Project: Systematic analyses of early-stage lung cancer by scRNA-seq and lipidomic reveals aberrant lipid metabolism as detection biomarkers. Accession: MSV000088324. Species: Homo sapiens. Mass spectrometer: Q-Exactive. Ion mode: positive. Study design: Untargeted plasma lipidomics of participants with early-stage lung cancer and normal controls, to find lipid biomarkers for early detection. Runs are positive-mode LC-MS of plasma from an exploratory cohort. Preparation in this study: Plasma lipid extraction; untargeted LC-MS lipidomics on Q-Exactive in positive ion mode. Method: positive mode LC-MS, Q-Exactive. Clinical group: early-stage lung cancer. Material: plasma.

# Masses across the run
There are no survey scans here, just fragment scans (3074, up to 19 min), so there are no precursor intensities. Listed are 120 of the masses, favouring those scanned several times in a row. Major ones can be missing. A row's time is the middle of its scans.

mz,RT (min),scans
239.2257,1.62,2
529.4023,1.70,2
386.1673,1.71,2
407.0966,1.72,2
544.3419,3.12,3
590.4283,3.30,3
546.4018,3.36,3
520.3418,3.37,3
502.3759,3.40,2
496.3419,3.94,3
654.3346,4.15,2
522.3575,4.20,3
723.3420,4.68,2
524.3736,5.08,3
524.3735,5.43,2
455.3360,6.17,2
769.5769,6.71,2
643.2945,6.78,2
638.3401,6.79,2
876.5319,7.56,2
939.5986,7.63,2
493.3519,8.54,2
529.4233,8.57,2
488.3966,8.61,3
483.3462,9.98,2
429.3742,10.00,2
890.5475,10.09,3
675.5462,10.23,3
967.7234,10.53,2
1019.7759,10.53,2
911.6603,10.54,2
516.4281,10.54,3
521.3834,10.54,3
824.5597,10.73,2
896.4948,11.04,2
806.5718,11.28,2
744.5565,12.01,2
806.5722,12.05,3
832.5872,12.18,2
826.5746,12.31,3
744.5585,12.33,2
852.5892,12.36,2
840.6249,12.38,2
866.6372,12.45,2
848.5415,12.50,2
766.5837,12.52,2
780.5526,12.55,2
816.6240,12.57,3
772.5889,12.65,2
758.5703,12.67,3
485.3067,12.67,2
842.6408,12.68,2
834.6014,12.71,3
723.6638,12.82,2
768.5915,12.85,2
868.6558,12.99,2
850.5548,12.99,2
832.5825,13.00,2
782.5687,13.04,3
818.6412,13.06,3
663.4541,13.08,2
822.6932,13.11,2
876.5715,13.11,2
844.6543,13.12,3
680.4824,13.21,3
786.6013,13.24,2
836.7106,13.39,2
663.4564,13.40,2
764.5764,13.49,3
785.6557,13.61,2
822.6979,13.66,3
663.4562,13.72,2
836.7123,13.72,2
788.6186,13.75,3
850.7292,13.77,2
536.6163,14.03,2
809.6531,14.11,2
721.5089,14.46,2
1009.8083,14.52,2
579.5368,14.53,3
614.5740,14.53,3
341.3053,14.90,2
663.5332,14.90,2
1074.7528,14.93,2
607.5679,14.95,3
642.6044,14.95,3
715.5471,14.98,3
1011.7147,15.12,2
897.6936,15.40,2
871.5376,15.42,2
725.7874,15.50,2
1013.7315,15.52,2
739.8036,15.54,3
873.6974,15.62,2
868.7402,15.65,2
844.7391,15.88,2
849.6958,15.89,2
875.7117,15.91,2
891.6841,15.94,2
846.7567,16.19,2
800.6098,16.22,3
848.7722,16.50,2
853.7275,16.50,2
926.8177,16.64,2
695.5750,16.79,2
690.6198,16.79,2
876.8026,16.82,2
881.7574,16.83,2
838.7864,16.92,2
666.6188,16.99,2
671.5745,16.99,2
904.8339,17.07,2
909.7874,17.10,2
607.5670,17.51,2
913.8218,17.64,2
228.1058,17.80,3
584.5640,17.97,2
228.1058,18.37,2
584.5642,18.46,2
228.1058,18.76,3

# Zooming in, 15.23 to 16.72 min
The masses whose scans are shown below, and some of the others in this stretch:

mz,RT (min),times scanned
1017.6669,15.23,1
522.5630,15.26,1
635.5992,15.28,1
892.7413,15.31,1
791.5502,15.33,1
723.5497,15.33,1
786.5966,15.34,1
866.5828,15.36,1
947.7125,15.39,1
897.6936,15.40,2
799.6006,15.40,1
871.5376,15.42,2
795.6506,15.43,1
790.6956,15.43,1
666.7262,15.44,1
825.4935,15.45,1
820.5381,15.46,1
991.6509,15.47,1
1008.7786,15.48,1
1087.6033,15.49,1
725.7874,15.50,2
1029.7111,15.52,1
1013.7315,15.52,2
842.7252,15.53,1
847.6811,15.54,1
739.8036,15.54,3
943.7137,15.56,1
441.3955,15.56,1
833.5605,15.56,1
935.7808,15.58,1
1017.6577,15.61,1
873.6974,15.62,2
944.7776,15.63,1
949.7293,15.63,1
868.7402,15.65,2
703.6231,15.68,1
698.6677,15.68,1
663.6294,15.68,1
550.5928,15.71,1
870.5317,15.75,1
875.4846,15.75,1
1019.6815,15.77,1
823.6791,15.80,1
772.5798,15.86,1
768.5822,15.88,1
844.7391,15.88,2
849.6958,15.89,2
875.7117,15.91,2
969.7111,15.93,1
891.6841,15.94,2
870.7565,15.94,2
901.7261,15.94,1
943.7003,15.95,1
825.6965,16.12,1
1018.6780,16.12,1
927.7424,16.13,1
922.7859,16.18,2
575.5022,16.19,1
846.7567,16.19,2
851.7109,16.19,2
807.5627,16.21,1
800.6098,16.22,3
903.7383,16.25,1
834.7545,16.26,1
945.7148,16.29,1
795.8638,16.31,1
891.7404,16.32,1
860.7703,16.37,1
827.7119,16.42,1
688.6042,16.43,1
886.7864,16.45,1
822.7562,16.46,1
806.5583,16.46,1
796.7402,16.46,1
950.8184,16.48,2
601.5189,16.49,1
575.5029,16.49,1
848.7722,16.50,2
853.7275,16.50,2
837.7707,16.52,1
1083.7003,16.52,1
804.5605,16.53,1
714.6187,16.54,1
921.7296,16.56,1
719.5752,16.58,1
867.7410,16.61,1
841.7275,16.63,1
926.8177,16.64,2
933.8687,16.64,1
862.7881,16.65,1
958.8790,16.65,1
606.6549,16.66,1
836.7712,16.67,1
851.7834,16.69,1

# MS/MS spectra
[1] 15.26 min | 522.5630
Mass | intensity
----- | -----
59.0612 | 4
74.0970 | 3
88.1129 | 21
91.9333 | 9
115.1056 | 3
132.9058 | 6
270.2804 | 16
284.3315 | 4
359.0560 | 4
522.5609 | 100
Best ion formula, uncertain: C35H72NO+. Confidence 0.63.
Candidates for C35H71NO [M+H]+, with the chance of each: N-octadecylheptadecanamide, CCCCCCCCCCCCCCCCCCNC(=O)CCCCCCCCCCCCCCCC, p=0.18 | CCCCCCCCCCCCCCCCCCN(C)C(=O)CCCCCCCCCCCCCCC (in silico), p=0.05 | other, p=0.77
Assigned peaks: 522.5609 C35H72NO+ precursor | 284.3315 C19H42N+ | 270.2804 C17H36NO+ | 88.1129 C5H14N+ | 74.0970 C4H12N+

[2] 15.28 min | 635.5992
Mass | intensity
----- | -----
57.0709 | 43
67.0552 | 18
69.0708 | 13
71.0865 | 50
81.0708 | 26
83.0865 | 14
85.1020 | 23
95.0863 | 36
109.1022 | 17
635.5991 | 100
Best ion formula, uncertain: C41H79O4+.
Assigned peaks: 635.5991 C41H79O4+ precursor | 109.1022 C8H13+ | 95.0863 C7H11+ | 85.1020 C6H13+ | 83.0865 C6H11+ | 81.0708 C6H9+ | 71.0865 C5H11+ | 69.0708 C5H9+ | 67.0552 C5H7+ | 57.0709 C4H9+

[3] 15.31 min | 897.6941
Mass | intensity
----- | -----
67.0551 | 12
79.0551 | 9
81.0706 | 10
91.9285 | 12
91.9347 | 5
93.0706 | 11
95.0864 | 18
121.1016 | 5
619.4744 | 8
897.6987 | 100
Best ion formula, uncertain: C57H94NaO6+.
Assigned peaks: 897.6987 C57H94NaO6+ precursor | 121.1016 C9H13+ | 95.0864 C7H11+ | 93.0706 C7H9+ | 81.0706 C6H9+ | 79.0551 C6H7+ | 67.0551 C5H7+

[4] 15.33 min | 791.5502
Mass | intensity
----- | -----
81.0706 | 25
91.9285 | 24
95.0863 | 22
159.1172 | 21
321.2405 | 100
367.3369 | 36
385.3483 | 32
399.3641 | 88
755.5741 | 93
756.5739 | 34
Mass differences fit HCl to 755.5741. Low-mass fragments fit 159.1172 C12H15+, 95.0863 C7H11+, 81.0706 C6H9+. Formula: undetermined. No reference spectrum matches.

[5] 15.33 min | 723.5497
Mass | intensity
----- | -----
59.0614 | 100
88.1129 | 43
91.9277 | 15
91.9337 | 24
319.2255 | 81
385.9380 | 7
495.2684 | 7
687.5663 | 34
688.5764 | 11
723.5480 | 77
Low-mass fragments fit 88.1129 C5H14N+, 59.0614 C2H7N2+. Formula: undetermined. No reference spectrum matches.

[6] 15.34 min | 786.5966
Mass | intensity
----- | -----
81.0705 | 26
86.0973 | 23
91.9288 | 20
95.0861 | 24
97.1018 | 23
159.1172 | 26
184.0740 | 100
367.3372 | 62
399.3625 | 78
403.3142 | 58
Low-mass fragments fit 159.1172 C12H15+, 97.1018 C7H13+, 95.0861 C7H11+, 86.0973 C5H12N+, 81.0705 C6H9+. Formula: undetermined. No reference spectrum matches.

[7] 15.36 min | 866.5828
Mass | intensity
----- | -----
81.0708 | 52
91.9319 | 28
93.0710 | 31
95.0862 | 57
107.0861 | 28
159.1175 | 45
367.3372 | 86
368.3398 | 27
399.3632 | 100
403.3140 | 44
Low-mass fragments fit 159.1175 C12H15+, 107.0861 C8H11+, 95.0862 C7H11+, 93.0710 C7H9+, 81.0708 C6H9+. Formula: undetermined. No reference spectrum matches.

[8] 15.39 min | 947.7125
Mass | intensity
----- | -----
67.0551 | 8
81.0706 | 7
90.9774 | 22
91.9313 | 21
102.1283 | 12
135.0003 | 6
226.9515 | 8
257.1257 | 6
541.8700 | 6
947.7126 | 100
Best ion formula, uncertain: C61H96NaO6+. This scan alone may not settle the call.

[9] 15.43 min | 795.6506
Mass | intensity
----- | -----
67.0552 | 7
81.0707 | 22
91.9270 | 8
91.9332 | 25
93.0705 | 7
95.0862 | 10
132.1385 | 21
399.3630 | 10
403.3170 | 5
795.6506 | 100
Best ion formula, uncertain: C49H88NaO6+. This ion alone may not settle the call.

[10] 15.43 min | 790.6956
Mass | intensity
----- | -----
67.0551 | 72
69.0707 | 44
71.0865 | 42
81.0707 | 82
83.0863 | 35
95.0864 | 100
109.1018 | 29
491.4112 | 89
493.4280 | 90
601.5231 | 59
[M+NH4]+ of TG 46:3, C49H88O6 (rule-based lipid annotation).
Assigned peaks: 601.5231 C39H69O4+ | 493.4280 C31H57O4+ | 491.4112 C31H55O4+ | 109.1018 C8H13+ | 95.0864 C7H11+ | 83.0863 C6H11+ | 81.0707 C6H9+ | 71.0865 C5H11+ | 69.0707 C5H9+ | 67.0551 C5H7+

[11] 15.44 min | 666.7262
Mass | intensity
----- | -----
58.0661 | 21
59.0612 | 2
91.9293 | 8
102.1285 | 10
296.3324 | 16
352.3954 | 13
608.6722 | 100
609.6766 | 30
Low-mass fragments fit 102.1285 C6H16N+, 58.0661 C3H8N+. Formula: undetermined. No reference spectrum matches.

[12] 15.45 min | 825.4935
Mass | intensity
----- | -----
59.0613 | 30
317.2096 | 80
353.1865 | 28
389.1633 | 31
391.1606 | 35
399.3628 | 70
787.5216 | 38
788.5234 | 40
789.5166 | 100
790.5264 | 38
Mass differences fit HCl to 789.5166. Low-mass fragments fit 59.0613 C2H7N2+. Formula: undetermined. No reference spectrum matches.

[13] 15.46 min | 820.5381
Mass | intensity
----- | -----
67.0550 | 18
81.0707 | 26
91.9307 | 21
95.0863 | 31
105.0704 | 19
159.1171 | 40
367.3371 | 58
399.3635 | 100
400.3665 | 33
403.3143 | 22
Low-mass fragments fit 159.1171 C12H15+, 105.0704 C8H9+, 95.0863 C7H11+, 81.0707 C6H9+, 67.0550 C5H7+. Formula: undetermined. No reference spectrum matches.

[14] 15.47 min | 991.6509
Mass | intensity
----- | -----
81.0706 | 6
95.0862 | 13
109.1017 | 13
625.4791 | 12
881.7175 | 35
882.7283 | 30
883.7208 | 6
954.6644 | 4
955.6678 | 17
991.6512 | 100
Low-mass fragments fit 109.1017 C8H13+, 95.0862 C7H11+, 81.0706 C6H9+. Formula: undetermined. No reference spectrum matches.

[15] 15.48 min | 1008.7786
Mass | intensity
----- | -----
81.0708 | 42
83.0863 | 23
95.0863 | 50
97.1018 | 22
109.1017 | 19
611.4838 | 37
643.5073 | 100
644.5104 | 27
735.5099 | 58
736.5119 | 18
Low-mass fragments fit 109.1017 C8H13+, 97.1018 C7H13+, 95.0863 C7H11+, 83.0863 C6H11+, 81.0708 C6H9+. Formula: undetermined. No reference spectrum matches.

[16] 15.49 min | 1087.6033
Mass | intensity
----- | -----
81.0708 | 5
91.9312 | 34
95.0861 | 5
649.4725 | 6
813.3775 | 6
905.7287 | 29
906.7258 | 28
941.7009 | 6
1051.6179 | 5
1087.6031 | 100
Low-mass fragments fit 95.0861 C7H11+, 81.0708 C6H9+. Formula: undetermined. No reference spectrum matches.

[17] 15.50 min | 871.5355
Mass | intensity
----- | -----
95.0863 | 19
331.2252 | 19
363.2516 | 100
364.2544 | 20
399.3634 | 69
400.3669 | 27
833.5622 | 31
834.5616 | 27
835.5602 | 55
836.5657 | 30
Mass differences fit HCl to 835.5602. Low-mass fragments fit 95.0863 C7H11+. Formula: undetermined. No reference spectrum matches.

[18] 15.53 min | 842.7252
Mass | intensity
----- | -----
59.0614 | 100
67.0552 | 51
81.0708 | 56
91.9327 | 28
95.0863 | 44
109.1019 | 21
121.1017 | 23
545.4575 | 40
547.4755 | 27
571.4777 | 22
Level 3: TG 50:5 | C53H92O6 | [M+NH4]+. Sum composition; the individual chains are not resolved.
Assigned peaks: 571.4777 C37H63O4+ | 547.4755 C35H63O4+ | 545.4575 C35H61O4+ | 121.1017 C9H13+ | 109.1019 C8H13+ | 95.0863 C7H11+ | 81.0708 C6H9+ | 67.0552 C5H7+

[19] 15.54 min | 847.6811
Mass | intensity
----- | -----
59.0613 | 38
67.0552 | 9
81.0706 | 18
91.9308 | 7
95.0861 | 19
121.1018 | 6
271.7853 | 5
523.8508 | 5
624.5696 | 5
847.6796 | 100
Elutes with scan 18, and the two masses fit one molecule, C53H92O6, as [M+NH4]+ there and [M+Na]+ here. So this ion is probably C53H92NaO6+.
Assigned peaks: 847.6796 C53H92NaO6+ precursor | 121.1018 C9H13+ | 95.0861 C7H11+ | 81.0706 C6H9+ | 67.0552 C5H7+

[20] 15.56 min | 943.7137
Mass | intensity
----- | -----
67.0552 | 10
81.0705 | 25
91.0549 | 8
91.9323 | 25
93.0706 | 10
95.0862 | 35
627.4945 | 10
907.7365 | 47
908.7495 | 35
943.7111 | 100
Mass differences fit HCl to 907.7365. Low-mass fragments fit 95.0862 C7H11+, 93.0706 C7H9+, 91.0549 C7H7+, 81.0705 C6H9+, 67.0552 C5H7+. Often a marker: 91.0549 (benzyl or tropylium); isomers are possible. Formula: undetermined. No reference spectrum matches.

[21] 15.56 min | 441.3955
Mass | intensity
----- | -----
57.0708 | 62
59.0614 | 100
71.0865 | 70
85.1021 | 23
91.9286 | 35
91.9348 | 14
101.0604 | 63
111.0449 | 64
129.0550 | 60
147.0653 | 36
Likely formula C27H52O4 ([M+H]+, ion C27H53O4+). Confidence 0.89.
Candidates for C27H52O4 [M+H]+, with the chance of each: CCCCCCCCCCCCCOC(=O)CCCCC(=O)OCCCCCCCC (in silico), p=0.14 | other, p=0.86
Assigned peaks: 147.0653 C6H11O4+ | 129.0550 C6H9O3+ | 111.0449 C6H7O2+ | 101.0604 C5H9O2+ | 85.1021 C6H13+ | 71.0865 C5H11+ | 57.0708 C4H9+

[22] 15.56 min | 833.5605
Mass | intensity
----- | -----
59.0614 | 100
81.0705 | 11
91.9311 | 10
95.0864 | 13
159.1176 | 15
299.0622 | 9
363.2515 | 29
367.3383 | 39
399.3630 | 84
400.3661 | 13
Low-mass fragments fit 159.1176 C12H15+, 95.0864 C7H11+, 81.0705 C6H9+, 59.0614 C2H7N2+. Formula: undetermined. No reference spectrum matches.

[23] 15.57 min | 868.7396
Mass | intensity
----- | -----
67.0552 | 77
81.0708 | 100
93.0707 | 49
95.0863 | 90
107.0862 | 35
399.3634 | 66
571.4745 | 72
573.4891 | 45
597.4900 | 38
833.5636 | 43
triacylglycerol; TG 52:6; C55H94O6; [M+NH4]+. Only the total of carbons and double bonds is known.
Assigned peaks: 597.4900 C39H65O4+ | 573.4891 C37H65O4+ | 571.4745 C37H63O4+ | 399.3634 C28H47O+ | 107.0862 C8H11+ | 95.0863 C7H11+ | 93.0707 C7H9+ | 81.0708 C6H9+ | 67.0552 C5H7+

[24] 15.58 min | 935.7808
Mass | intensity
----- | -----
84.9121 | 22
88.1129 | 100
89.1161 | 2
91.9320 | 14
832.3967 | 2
Best ion formula, uncertain: C59H103N2O6+. This ion alone may not settle the call. Confidence 0.56.
Assigned peaks: 88.1129 C5H14N+

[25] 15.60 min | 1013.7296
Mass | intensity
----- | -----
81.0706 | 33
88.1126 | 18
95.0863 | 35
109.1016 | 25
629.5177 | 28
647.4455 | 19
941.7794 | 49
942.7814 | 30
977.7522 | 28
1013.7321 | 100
Mass differences fit HCl to 977.7522. Low-mass fragments fit 109.1016 C8H13+, 95.0863 C7H11+, 88.1126 C5H14N+, 81.0706 C6H9+. Formula: undetermined. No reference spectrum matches.

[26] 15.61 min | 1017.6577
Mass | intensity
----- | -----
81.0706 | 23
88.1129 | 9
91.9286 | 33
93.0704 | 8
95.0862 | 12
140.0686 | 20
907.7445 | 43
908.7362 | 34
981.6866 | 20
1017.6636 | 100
Mass differences fit HCl to 981.6866. Low-mass fragments fit 95.0862 C7H11+, 93.0704 C7H9+, 88.1129 C5H14N+, 81.0706 C6H9+. Formula: undetermined. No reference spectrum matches.

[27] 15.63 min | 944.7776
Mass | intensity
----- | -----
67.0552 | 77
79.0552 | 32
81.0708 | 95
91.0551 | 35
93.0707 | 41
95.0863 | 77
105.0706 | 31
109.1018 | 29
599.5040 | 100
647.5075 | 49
triacylglycerol; TG 58:10; C61H98O6; [M+NH4]+. Only the total of carbons and double bonds is known.
Assigned peaks: 647.5075 C43H67O4+ | 599.5040 C39H67O4+ | 109.1018 C8H13+ | 105.0706 C8H9+ | 95.0863 C7H11+ | 93.0707 C7H9+ | 91.0551 C7H7+ | 81.0708 C6H9+ | 79.0552 C6H7+ | 67.0552 C5H7+

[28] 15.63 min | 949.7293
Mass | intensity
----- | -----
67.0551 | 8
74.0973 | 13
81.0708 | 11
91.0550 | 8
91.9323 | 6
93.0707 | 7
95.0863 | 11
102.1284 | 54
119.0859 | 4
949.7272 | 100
Elutes with scan 27, and together they fit one molecule, C61H98O6, as [M+NH4]+ there and [M+Na]+ here. The ion is then C61H98NaO6+.

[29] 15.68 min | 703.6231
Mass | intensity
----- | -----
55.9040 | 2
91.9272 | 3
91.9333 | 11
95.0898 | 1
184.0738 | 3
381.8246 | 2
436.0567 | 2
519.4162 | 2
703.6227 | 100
The ion is C43H84NaO5+. This ion alone may not settle the call.

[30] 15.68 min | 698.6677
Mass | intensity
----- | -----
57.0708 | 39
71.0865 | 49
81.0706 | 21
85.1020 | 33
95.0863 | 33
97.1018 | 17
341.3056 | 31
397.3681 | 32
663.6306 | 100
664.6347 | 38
The fragments point to diacylglycerol: DG 18:0_22:0, C43H84O5, [M+NH4]+.
Assigned peaks: 663.6306 C43H83O4+ | 397.3681 C25H49O3+ | 341.3056 C21H41O3+ | 97.1018 C7H13+ | 95.0863 C7H11+ | 85.1020 C6H13+ | 81.0706 C6H9+ | 71.0865 C5H11+ | 57.0708 C4H9+

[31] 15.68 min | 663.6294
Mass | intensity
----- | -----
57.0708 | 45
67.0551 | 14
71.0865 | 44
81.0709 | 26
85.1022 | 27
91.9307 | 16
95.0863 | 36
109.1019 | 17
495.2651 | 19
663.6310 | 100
Comes out with scan 30, and together they fit one molecule, C43H84O5, as [M+NH4]+ there and [M+H-H2O]+ here. The ion is then C43H83O4+.
Assigned peaks: 663.6310 C43H83O4+ precursor | 109.1019 C8H13+ | 95.0863 C7H11+ | 85.1022 C6H13+ | 81.0709 C6H9+ | 71.0865 C5H11+ | 67.0551 C5H7+ | 57.0708 C4H9+

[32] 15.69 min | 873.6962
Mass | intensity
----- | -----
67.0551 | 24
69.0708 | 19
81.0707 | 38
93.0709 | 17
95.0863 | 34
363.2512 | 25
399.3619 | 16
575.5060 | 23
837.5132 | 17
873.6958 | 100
Appears at about the same time as scan 23, and together they fit one molecule, C55H94O6, as [M+NH4]+ there and [M+Na]+ here. So this ion is probably C55H94NaO6+.
Assigned peaks: 873.6958 C55H94NaO6+ precursor | 399.3619 C26H48NaO+ | 363.2512 C20H36NaO4+ | 95.0863 C7H11+ | 93.0709 C7H9+ | 81.0707 C6H9+ | 69.0708 C5H9+ | 67.0551 C5H7+

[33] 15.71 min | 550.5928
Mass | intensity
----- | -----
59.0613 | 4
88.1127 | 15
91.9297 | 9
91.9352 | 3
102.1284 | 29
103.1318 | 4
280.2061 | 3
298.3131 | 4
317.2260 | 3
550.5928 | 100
[M+H]+ of C37H75NO; a weak lead is N-octadecylnonadecanamide, CCCCCCCCCCCCCCCCCCNC(=O)CCCCCCCCCCCCCCCCCC or something close to it. Confidence 0.52. Class: Fatty Acyls. This scan alone may not settle the call.
Candidates for C37H75NO [M+H]+, with the chance of each: N-octadecylnonadecanamide, CCCCCCCCCCCCCCCCCCNC(=O)CCCCCCCCCCCCCCCCCC, p=0.19 | N-methyl-N-octadecyloctadecanamide, CCCCCCCCCCCCCCCCCCN(C)C(=O)CCCCCCCCCCCCCCCCC, p=0.19 | other, p=0.62
Assigned peaks: 550.5928 C37H76NO+ precursor | 298.3131 C19H40NO+ | 102.1284 C6H16N+ | 88.1127 C5H14N+

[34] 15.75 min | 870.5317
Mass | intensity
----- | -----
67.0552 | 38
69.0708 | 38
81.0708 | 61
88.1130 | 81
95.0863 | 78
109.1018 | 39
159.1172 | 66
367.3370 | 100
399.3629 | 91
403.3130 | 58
Low-mass fragments fit 159.1172 C12H15+, 109.1018 C8H13+, 95.0863 C7H11+, 88.1130 C5H14N+, 81.0708 C6H9+, 69.0708 C5H9+, 67.0552 C5H7+. Formula: undetermined. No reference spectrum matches.

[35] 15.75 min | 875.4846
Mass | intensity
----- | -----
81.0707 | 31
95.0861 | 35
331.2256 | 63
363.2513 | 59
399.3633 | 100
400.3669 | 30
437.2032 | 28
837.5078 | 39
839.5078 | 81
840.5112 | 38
Mass differences fit HCl to 839.5078. Low-mass fragments fit 95.0861 C7H11+, 81.0707 C6H9+. Formula: undetermined. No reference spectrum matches.

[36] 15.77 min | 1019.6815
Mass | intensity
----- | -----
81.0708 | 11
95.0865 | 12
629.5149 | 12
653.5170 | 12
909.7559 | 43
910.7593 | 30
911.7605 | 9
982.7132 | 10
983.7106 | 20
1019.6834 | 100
Mass differences fit HCl to 983.7106. Low-mass fragments fit 95.0865 C7H11+, 81.0708 C6H9+. Formula: undetermined. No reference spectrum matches.

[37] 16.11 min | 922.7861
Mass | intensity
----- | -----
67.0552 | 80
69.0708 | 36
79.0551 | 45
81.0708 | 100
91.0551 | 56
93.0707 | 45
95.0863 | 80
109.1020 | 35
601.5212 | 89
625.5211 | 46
[M+NH4]+ of TG 56:7, C59H100O6 (rule-based lipid annotation). Only the total of carbons and double bonds is known.
Assigned peaks: 625.5211 C41H69O4+ | 601.5212 C39H69O4+ | 109.1020 C8H13+ | 95.0863 C7H11+ | 93.0707 C7H9+ | 91.0551 C7H7+ | 81.0708 C6H9+ | 79.0551 C6H7+ | 69.0708 C5H9+ | 67.0552 C5H7+

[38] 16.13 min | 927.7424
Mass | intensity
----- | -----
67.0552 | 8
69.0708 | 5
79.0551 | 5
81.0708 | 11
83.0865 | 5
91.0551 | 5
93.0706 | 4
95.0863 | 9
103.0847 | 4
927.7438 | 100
Comes out with scan 37, and the two masses fit one molecule, C59H100O6, as [M+NH4]+ there and [M+Na]+ here. That would make the ion C59H100NaO6+.
Assigned peaks: 927.7438 C59H100NaO6+ precursor | 95.0863 C7H11+ | 93.0706 C7H9+ | 91.0551 C7H7+ | 83.0865 C6H11+ | 81.0708 C6H9+ | 79.0551 C6H7+ | 69.0708 C5H9+ | 67.0552 C5H7+

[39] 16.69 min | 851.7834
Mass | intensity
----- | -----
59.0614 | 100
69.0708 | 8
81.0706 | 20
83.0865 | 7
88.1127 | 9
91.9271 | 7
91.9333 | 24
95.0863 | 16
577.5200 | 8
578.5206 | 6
The ion is C52H103N2O6+. This ion alone may not settle the call. Confidence 0.90.
Assigned peaks: 95.0863 C7H11+ | 88.1127 C5H14N+ | 83.0865 C6H11+ | 81.0706 C6H9+ | 69.0708 C5H9+ | 59.0614 C2H7N2+

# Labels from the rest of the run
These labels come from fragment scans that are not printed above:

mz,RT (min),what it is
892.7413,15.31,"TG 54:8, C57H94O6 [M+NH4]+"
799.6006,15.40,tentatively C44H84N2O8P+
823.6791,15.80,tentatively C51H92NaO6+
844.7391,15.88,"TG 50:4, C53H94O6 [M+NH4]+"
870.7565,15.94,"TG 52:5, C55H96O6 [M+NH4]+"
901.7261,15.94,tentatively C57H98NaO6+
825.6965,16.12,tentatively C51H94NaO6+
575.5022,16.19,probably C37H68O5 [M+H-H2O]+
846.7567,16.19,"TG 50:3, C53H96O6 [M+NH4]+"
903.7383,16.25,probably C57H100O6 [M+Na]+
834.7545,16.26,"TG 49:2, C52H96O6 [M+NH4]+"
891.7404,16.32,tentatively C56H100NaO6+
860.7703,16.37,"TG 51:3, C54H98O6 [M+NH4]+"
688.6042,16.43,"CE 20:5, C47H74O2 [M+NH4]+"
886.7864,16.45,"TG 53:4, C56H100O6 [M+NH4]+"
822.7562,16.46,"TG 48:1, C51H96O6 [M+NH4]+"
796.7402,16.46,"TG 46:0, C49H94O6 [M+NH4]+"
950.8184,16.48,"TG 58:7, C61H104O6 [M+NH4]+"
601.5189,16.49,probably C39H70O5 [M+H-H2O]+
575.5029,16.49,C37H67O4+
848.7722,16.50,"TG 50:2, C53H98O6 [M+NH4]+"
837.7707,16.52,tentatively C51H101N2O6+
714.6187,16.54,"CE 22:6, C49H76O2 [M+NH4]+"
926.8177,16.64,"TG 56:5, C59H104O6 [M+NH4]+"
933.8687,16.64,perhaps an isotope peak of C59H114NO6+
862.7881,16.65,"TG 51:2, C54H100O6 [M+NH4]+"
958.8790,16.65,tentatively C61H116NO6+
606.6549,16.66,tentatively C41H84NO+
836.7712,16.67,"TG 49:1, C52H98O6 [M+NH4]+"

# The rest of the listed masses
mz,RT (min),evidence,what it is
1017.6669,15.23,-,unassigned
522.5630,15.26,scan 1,tentatively C35H72NO+
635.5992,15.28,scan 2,tentatively C41H79O4+
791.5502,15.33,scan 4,unassigned
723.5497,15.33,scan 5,unassigned
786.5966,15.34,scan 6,unassigned
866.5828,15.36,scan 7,unassigned
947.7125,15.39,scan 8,tentatively C61H96NaO6+
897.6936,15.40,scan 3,tentatively C57H94NaO6+
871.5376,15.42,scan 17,unassigned
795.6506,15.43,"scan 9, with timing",probably [M+Na]+ of the molecule that gives 790.6956 (TG 46:3)
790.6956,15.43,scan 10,"TG 46:3, C49H88O6 [M+NH4]+"
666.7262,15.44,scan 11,unassigned
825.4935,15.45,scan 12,unassigned
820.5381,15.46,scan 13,unassigned
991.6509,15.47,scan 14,unassigned
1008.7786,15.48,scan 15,unassigned
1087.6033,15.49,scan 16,unassigned
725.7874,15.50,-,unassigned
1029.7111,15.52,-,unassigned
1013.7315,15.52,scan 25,unassigned
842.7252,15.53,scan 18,"TG 50:5, C53H92O6 [M+NH4]+"
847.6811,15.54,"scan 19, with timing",probably [M+Na]+ of the molecule that gives 842.7252 (TG 50:5)
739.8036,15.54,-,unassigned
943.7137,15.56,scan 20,unassigned
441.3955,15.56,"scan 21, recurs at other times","probably C27H52O4 [M+H]+ (perhaps background, or a peak's tail)"
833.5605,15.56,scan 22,unassigned
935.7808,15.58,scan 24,tentatively C59H103N2O6+
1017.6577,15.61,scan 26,unassigned
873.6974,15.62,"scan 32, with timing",probably [M+Na]+ of the molecule that gives 868.7402 (TG 52:6)
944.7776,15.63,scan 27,"TG 58:10, C61H98O6 [M+NH4]+"
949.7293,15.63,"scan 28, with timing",probably [M+Na]+ of the molecule that gives 944.7776 (TG 58:10)
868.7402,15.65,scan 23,"TG 52:6, C55H94O6 [M+NH4]+"
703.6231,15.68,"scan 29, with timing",probably [M+Na]+ of the molecule that gives 698.6677 (DG 18:0_22:0)
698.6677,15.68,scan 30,"DG 18:0_22:0, C43H84O5 [M+NH4]+"
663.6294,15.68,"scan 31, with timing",probably [M+H-H2O]+ of the molecule that gives 698.6677 (DG 18:0_22:0)
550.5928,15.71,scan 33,"tentatively N-octadecylnonadecanamide or an isomer, C37H75NO [M+H]+, usually a lab contaminant"
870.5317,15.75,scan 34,unassigned
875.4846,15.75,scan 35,unassigned
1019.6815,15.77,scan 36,unassigned
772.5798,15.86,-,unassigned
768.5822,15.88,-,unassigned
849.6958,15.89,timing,probably [M+Na]+ of the molecule that gives 844.7391 (TG 50:4)
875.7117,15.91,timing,probably [M+Na]+ of the molecule that gives 870.7565 (TG 52:5)
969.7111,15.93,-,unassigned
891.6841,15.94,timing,probably [M+K]+ of the molecule that gives 870.7565 (TG 52:5)
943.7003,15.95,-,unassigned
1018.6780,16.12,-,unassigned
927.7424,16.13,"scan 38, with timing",probably [M+Na]+ of the molecule that gives 922.7859 (TG 56:7)
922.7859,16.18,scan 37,"TG 56:7, C59H100O6 [M+NH4]+"
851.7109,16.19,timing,probably [M+Na]+ of the molecule that gives 846.7567 (TG 50:3)
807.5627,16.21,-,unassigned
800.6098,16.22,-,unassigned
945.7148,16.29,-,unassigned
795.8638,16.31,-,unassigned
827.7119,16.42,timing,probably [M+Na]+ of the molecule that gives 822.7562 (TG 48:1)
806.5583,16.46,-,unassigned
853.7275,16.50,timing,probably [M+Na]+ of the molecule that gives 848.7722 (TG 50:2)
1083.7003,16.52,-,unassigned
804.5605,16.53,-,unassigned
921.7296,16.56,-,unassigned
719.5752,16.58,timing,probably [M+Na]+ of the molecule that gives 714.6187 (CE 22:6)
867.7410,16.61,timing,probably [M+Na]+ of the molecule that gives 862.7881 (TG 51:2)
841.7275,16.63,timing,probably [M+Na]+ of the molecule that gives 836.7712 (TG 49:1)
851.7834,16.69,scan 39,probably C52H103N2O6+

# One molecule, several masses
- At 15.43 min, 2 masses probably come from one molecule, TG 46:3 (C49H88O6): 790.6956 [M+NH4]+ and 795.6506 [M+Na]+.
- At 15.53 min, 2 masses probably come from one molecule, TG 50:5 (C53H92O6): 842.7252 [M+NH4]+ and 847.6811 [M+Na]+.
- At 15.63 min, 2 masses probably come from one molecule, TG 58:10 (C61H98O6): 944.7776 [M+NH4]+ and 949.7293 [M+Na]+.
- At 15.65 min, 2 masses probably come from one molecule, TG 52:6 (C55H94O6): 868.7402 [M+NH4]+ and 873.6974 [M+Na]+.
- At 15.68 min, 3 masses probably come from one molecule, DG 18:0_22:0 (C43H84O5): 698.6677 [M+NH4]+, 703.6231 [M+Na]+ and 663.6294 [M+H-H2O]+.
- At 15.88 min, 2 masses probably come from one molecule, TG 50:4 (C53H94O6): 844.7391 [M+NH4]+ and 849.6958 [M+Na]+.
- At 15.94 min, 3 masses probably come from one molecule, TG 52:5 (C55H96O6): 870.7565 [M+NH4]+, 875.7117 [M+Na]+ and 891.6841 [M+K]+.
- At 16.18 min, 2 masses probably come from one molecule, TG 56:7 (C59H100O6): 922.7859 [M+NH4]+ and 927.7424 [M+Na]+.
- At 16.19 min, 2 masses probably come from one molecule, TG 50:3 (C53H96O6): 846.7567 [M+NH4]+ and 851.7109 [M+Na]+.
- At 16.46 min, 2 masses probably come from one molecule, TG 48:1 (C51H96O6): 822.7562 [M+NH4]+ and 827.7119 [M+Na]+.
- At 16.50 min, 2 masses probably come from one molecule, TG 50:2 (C53H98O6): 848.7722 [M+NH4]+ and 853.7275 [M+Na]+.
- At 16.54 min, 2 masses probably come from one molecule, CE 22:6 (C49H76O2): 714.6187 [M+NH4]+ and 719.5752 [M+Na]+.
- At 16.65 min, 2 masses probably come from one molecule, TG 51:2 (C54H100O6): 862.7881 [M+NH4]+ and 867.7410 [M+Na]+.
- At 16.67 min, 2 masses probably come from one molecule, TG 49:1 (C52H98O6): 836.7712 [M+NH4]+ and 841.7275 [M+Na]+.